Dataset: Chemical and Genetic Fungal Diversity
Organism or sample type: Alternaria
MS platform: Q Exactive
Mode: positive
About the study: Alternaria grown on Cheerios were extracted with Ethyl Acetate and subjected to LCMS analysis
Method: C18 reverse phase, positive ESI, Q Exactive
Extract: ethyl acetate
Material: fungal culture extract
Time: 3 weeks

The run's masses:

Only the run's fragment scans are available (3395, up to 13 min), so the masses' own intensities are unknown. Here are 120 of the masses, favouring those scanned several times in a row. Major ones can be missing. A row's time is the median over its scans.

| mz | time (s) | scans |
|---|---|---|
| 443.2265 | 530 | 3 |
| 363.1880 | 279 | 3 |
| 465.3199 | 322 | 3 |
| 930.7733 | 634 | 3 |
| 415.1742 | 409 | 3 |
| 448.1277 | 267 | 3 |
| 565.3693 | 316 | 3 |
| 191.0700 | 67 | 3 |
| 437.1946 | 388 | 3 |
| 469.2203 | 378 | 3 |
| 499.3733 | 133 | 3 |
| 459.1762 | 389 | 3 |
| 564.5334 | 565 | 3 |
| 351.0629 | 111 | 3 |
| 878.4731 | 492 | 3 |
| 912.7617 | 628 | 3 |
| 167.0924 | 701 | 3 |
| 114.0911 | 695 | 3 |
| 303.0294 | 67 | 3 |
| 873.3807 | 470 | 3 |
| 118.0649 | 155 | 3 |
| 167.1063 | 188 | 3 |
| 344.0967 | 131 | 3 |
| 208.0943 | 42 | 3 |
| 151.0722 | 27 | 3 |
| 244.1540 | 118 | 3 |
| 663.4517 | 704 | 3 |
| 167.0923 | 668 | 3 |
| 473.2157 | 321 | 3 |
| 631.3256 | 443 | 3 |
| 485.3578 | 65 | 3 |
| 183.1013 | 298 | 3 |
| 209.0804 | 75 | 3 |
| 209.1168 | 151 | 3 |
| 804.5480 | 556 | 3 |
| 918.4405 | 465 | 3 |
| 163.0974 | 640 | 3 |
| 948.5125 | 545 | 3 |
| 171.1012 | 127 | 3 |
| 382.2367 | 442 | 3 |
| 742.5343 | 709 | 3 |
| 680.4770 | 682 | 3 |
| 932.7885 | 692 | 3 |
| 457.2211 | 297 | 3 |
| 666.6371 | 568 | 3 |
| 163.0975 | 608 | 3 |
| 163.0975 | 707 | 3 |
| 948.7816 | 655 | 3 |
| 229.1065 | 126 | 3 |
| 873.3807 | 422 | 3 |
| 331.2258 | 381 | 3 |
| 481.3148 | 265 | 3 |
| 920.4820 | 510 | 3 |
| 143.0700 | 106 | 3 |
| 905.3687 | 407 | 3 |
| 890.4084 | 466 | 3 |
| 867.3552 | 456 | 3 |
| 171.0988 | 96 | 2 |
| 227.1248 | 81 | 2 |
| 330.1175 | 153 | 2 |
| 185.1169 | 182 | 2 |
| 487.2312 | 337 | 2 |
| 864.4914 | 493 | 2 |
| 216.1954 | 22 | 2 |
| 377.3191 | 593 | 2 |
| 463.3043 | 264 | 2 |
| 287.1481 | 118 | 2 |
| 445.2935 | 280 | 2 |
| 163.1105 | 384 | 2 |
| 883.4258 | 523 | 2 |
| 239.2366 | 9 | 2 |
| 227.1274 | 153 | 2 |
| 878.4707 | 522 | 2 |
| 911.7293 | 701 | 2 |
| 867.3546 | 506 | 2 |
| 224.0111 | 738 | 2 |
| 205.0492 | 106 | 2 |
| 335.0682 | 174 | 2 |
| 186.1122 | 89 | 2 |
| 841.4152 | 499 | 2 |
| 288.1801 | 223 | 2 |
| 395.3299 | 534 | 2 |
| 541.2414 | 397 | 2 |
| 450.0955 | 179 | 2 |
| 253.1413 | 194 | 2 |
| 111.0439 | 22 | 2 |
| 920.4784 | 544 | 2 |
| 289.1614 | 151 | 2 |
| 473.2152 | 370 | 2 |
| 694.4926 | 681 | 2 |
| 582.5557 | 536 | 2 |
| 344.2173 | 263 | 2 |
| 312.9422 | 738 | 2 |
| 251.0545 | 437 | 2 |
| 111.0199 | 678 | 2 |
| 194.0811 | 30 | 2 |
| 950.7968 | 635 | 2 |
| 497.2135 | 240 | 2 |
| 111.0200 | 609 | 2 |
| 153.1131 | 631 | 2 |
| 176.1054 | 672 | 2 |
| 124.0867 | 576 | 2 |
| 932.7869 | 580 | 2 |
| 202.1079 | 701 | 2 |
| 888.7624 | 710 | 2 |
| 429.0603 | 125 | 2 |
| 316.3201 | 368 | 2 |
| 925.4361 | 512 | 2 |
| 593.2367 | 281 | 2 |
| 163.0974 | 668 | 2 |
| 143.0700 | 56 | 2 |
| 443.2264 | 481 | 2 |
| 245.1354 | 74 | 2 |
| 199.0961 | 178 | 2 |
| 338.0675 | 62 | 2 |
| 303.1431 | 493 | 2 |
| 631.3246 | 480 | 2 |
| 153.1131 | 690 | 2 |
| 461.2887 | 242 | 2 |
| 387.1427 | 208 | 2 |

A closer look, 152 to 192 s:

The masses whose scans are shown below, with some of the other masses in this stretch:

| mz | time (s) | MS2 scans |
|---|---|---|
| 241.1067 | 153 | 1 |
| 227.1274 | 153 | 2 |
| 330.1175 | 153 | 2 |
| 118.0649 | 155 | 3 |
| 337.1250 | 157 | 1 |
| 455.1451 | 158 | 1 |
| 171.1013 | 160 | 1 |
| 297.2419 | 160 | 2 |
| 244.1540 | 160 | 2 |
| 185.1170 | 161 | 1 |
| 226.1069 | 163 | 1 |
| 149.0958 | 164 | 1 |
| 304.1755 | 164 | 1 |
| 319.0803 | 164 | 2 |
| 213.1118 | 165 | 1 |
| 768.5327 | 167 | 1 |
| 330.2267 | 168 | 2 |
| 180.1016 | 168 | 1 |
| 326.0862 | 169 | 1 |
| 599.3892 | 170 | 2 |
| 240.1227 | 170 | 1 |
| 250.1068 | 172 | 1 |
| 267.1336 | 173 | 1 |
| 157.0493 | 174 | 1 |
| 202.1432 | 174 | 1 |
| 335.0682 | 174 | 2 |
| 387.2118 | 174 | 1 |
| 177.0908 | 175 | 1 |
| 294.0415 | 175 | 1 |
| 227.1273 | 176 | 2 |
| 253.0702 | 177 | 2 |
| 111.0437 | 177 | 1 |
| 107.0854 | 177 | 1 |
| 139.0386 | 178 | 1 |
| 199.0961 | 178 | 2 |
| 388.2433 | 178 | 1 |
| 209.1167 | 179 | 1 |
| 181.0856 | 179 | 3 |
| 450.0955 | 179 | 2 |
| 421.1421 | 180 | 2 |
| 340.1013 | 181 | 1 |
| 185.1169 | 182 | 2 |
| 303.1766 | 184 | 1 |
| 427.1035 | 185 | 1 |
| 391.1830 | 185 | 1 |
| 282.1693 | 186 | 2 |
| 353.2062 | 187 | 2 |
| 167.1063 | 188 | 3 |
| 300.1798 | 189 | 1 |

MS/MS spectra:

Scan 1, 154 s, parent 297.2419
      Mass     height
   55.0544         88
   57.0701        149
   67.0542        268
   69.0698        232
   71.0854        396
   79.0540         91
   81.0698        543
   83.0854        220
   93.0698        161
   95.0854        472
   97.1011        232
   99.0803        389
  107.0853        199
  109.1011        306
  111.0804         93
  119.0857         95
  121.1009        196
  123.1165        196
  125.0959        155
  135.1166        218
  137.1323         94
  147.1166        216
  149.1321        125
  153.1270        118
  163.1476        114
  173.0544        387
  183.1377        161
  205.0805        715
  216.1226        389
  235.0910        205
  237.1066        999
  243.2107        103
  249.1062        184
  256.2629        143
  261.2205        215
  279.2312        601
Precursor loses H2O to 279.2312, 2 H2O to 261.2205, 3 H2O to 243.2107. Ion formula C18H33O3+; adduct and structure open.

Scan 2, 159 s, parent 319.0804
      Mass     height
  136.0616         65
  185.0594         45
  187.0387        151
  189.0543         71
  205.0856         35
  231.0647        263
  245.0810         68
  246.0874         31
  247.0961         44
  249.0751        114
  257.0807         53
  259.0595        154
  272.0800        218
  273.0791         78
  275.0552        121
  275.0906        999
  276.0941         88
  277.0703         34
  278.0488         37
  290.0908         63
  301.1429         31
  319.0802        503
Precursor loses CO2 to 275.0906, C2H4O2 to 259.0595, C5H8O4 to 187.0387. Fragment formulas: 275.0906 C15H15O5+, 259.0595 C14H11O5+, 231.0647 C13H11O4+, 187.0387 C11H7O3+. Ion C16H15O7+, likely [M+H]+ of C16H14O7; structure open.

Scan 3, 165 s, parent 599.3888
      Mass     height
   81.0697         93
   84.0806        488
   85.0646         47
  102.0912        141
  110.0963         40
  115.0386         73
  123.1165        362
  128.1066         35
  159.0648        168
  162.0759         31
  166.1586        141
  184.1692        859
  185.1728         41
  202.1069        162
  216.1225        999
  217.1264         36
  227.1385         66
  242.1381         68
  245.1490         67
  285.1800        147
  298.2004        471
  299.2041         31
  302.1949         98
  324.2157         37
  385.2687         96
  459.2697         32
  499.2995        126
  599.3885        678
Best ion formula, uncertain: C31H55N2O9+.

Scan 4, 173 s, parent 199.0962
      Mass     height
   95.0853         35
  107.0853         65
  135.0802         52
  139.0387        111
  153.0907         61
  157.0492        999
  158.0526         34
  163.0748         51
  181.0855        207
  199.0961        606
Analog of Frequentin (CCCC=CC=CC1CC(O)C(O)C(=O)C1C=O); mass difference -54.0470, -C4H6. That gives C10H14O4 ([M+H]+). The formula is firmer than the structure.

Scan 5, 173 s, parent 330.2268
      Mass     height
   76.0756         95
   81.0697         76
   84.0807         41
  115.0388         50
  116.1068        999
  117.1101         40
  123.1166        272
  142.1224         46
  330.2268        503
Ion C17H32NO5+, likely [M+H]+ of C17H31NO5; structure open.
Possible structures for C17H31NO5 [M+H]+ (probability):
- COCCN1C(C)(C)CC(OC(=O)CCCC(=O)O)CC1(C)C (in silico), p=0.09
- COCCN1C(C)(C)CC(OC(=O)CCC(=O)OC)CC1(C)C (in silico), p=0.06
- none of these, p=0.85

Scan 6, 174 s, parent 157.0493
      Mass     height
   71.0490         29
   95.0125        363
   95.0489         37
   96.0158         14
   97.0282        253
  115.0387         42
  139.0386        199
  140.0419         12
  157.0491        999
Ion formula C7H9O4+; adduct and structure open.

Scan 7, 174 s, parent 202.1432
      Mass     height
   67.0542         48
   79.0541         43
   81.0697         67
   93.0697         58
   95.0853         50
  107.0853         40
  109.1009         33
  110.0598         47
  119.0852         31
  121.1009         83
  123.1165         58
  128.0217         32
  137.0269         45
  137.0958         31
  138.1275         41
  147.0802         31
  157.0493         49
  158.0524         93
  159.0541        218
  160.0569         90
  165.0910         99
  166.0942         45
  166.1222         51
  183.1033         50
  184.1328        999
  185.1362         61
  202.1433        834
Fragments: 184.1328 C10H18NO2+, 81.0697 C6H9+. Ion formula C10H20NO3+; adduct and structure open.

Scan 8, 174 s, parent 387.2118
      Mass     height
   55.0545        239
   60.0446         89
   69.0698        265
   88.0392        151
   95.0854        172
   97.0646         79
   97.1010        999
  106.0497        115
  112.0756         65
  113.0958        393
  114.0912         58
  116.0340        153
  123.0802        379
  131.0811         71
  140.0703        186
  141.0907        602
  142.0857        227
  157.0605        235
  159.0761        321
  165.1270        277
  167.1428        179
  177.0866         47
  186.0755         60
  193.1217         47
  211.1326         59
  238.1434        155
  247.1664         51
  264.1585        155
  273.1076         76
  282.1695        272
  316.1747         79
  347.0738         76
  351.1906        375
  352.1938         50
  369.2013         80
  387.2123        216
Assigned ions: 141.0907 C8H13O2+, 97.1010 C7H13+. Level 4: C18H30N2O7 | [M+H]+.

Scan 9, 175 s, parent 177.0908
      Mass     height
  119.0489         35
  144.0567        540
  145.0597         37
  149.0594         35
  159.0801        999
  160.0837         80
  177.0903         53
Ion formula C11H13O2+; adduct and structure open.

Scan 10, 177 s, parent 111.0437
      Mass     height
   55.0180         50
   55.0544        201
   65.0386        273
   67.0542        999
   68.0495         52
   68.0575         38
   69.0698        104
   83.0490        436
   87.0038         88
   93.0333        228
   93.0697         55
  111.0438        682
Ion formula C6H7O2+; adduct and structure open.

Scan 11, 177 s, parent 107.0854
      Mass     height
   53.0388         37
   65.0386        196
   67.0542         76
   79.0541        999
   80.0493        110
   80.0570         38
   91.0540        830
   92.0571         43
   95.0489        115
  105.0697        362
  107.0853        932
Ion formula C8H11+; adduct and structure open.

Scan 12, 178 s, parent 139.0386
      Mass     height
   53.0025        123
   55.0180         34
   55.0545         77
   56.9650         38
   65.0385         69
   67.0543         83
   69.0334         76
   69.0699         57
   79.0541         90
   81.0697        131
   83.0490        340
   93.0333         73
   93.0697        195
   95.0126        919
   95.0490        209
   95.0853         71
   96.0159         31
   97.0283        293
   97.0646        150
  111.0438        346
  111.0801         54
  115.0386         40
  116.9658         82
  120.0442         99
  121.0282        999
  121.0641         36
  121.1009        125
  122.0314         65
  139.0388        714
Assigned product ions: 121.0282 C7H5O2+, 95.0126 C5H3O2+. Ion formula C7H7O3+; adduct and structure open.

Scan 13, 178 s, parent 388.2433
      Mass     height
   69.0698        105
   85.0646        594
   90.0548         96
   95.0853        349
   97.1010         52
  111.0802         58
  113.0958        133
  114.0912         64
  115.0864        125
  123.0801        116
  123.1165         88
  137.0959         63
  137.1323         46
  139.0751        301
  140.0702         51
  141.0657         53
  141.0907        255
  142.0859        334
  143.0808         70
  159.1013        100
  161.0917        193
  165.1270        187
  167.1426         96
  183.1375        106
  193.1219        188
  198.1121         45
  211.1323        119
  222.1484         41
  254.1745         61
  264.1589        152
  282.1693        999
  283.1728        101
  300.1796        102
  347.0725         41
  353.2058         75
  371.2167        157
Peaks explained: 282.1693 C15H24NO4+, 85.0646 C5H9O+. Ion C18H34N3O6+, likely [M+NH4]+ of C18H30N2O6; structure open.

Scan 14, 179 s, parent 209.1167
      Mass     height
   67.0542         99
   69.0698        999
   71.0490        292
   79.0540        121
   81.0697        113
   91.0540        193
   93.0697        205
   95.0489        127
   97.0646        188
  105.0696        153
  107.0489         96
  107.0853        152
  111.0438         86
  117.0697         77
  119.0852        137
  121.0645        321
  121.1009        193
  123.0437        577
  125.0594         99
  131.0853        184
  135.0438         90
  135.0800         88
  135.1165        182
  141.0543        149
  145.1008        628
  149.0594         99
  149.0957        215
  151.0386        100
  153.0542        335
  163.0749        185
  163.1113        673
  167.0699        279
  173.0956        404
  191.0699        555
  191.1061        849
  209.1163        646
Assigned product ions: 191.1061 C12H15O2+, 69.0698 C5H9+. Ion formula C12H17O3+; adduct and structure open.

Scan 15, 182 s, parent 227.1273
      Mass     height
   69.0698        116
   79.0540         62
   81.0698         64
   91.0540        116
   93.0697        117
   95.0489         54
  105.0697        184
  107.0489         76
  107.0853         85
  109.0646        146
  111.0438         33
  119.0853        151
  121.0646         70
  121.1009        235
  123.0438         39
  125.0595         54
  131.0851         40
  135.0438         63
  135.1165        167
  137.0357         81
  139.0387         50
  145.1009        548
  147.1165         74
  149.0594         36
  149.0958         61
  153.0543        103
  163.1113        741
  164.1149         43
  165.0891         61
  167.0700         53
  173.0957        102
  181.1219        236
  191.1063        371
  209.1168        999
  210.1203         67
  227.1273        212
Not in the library, but it fragments like 3-Butylidene-6,7-dihydroxy-4,5,6,7-tetrahydro-2-benzofuran-1(3H)-one (CCC=Cc1oc(O)c2c1CCC(O)C2O) offset by +2.0157 = +H2. Ion C12H19O4+, neutral C12H18O4. The formula is firmer than the structure.

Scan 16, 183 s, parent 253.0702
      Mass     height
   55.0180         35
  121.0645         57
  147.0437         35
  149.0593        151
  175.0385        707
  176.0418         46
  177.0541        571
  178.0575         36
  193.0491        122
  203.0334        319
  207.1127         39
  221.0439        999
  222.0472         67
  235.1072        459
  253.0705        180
Assigned product ions: 221.0439 C11H9O5+, 203.0334 C11H7O4+, 177.0541 C10H9O3+, 175.0385 C10H7O3+. Ion C12H13O6+, likely [M+H]+ of C12H12O6; structure open.

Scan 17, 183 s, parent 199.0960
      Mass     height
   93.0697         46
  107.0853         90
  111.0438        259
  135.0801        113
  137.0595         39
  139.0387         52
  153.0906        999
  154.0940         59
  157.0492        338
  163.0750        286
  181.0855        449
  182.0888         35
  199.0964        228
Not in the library, but it fragments like Frequentin (CCCC=CC=CC1CC(O)C(O)C(=O)C1C=O) offset by -54.0470 = -C4H6. Likely C10H14O4, observed as [M+H]+. The link is tentative.

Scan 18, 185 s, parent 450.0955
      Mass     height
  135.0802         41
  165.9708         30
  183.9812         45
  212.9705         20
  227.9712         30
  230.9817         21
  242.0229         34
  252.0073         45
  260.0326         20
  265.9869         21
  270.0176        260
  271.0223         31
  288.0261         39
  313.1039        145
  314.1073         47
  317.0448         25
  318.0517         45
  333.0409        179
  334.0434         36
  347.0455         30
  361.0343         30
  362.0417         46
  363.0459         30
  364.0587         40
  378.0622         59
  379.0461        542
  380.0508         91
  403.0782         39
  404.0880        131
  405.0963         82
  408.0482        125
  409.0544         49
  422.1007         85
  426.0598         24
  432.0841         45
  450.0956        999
Formula C18H14F3N7O2S ([M+H]+), rings plus double bonds: 14. No structure assigned.

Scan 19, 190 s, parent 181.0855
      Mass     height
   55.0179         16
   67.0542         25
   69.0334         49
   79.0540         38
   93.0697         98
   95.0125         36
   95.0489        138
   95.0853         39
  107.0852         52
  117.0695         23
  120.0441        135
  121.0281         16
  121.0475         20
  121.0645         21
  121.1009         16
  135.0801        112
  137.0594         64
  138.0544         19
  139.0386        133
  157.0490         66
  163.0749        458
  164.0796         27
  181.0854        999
Ion formula C10H13O3+; adduct and structure open.

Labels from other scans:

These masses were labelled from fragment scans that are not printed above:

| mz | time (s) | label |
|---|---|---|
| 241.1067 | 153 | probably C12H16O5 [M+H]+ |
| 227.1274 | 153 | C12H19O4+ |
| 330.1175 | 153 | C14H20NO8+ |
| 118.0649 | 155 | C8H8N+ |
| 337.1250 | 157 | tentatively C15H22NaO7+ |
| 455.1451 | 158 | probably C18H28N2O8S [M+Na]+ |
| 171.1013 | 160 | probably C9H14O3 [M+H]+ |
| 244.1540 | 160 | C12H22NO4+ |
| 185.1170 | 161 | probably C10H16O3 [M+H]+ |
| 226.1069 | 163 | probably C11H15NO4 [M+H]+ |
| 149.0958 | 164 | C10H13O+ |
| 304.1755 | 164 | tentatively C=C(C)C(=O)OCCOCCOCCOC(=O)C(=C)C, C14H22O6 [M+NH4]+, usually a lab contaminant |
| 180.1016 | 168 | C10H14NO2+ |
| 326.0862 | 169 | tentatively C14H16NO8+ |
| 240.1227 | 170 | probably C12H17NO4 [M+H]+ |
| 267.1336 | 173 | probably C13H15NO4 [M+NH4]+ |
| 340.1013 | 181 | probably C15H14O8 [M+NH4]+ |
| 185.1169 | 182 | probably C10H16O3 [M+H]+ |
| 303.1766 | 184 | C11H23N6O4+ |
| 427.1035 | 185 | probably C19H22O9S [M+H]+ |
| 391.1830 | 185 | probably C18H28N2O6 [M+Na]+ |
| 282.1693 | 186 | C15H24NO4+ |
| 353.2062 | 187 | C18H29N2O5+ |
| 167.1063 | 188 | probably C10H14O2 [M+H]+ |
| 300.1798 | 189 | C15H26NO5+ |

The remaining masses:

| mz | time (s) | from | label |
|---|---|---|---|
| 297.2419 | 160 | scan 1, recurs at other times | C18H33O3+ (perhaps background, or a peak's tail) |
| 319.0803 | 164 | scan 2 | probably C16H14O7 [M+H]+ |
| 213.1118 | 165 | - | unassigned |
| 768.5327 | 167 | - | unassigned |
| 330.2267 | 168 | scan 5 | probably C17H31NO5 [M+H]+ |
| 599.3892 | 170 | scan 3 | tentatively C31H55N2O9+ |
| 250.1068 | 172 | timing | probably [M+H]+ of the molecule that gives 267.1336 (C13H15NO4) |
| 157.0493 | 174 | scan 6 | C7H9O4+ |
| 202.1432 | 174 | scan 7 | C10H20NO3+ |
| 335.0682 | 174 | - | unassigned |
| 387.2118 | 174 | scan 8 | probably C18H30N2O7 [M+H]+ |
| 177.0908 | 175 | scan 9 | C11H13O2+ |
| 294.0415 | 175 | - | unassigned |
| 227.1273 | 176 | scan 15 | C12H19O4+ |
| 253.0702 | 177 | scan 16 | probably C12H12O6 [M+H]+ |
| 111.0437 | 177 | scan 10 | C6H7O2+ |
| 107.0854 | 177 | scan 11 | C8H11+ |
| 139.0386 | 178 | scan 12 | C7H7O3+ |
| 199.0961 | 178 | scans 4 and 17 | probably C10H14O4 [M+H]+ |
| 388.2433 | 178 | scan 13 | probably C18H30N2O6 [M+NH4]+ |
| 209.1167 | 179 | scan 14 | C12H17O3+ |
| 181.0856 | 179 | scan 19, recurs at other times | C10H13O3+ (perhaps background, or a peak's tail) |
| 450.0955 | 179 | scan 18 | probably C18H14F3N7O2S [M+H]+ |
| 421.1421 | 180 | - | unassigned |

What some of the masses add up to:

- At 173 s, 2 masses probably come from one molecule, C13H15NO4: 267.1336 [M+NH4]+ and 250.1068 [M+H]+.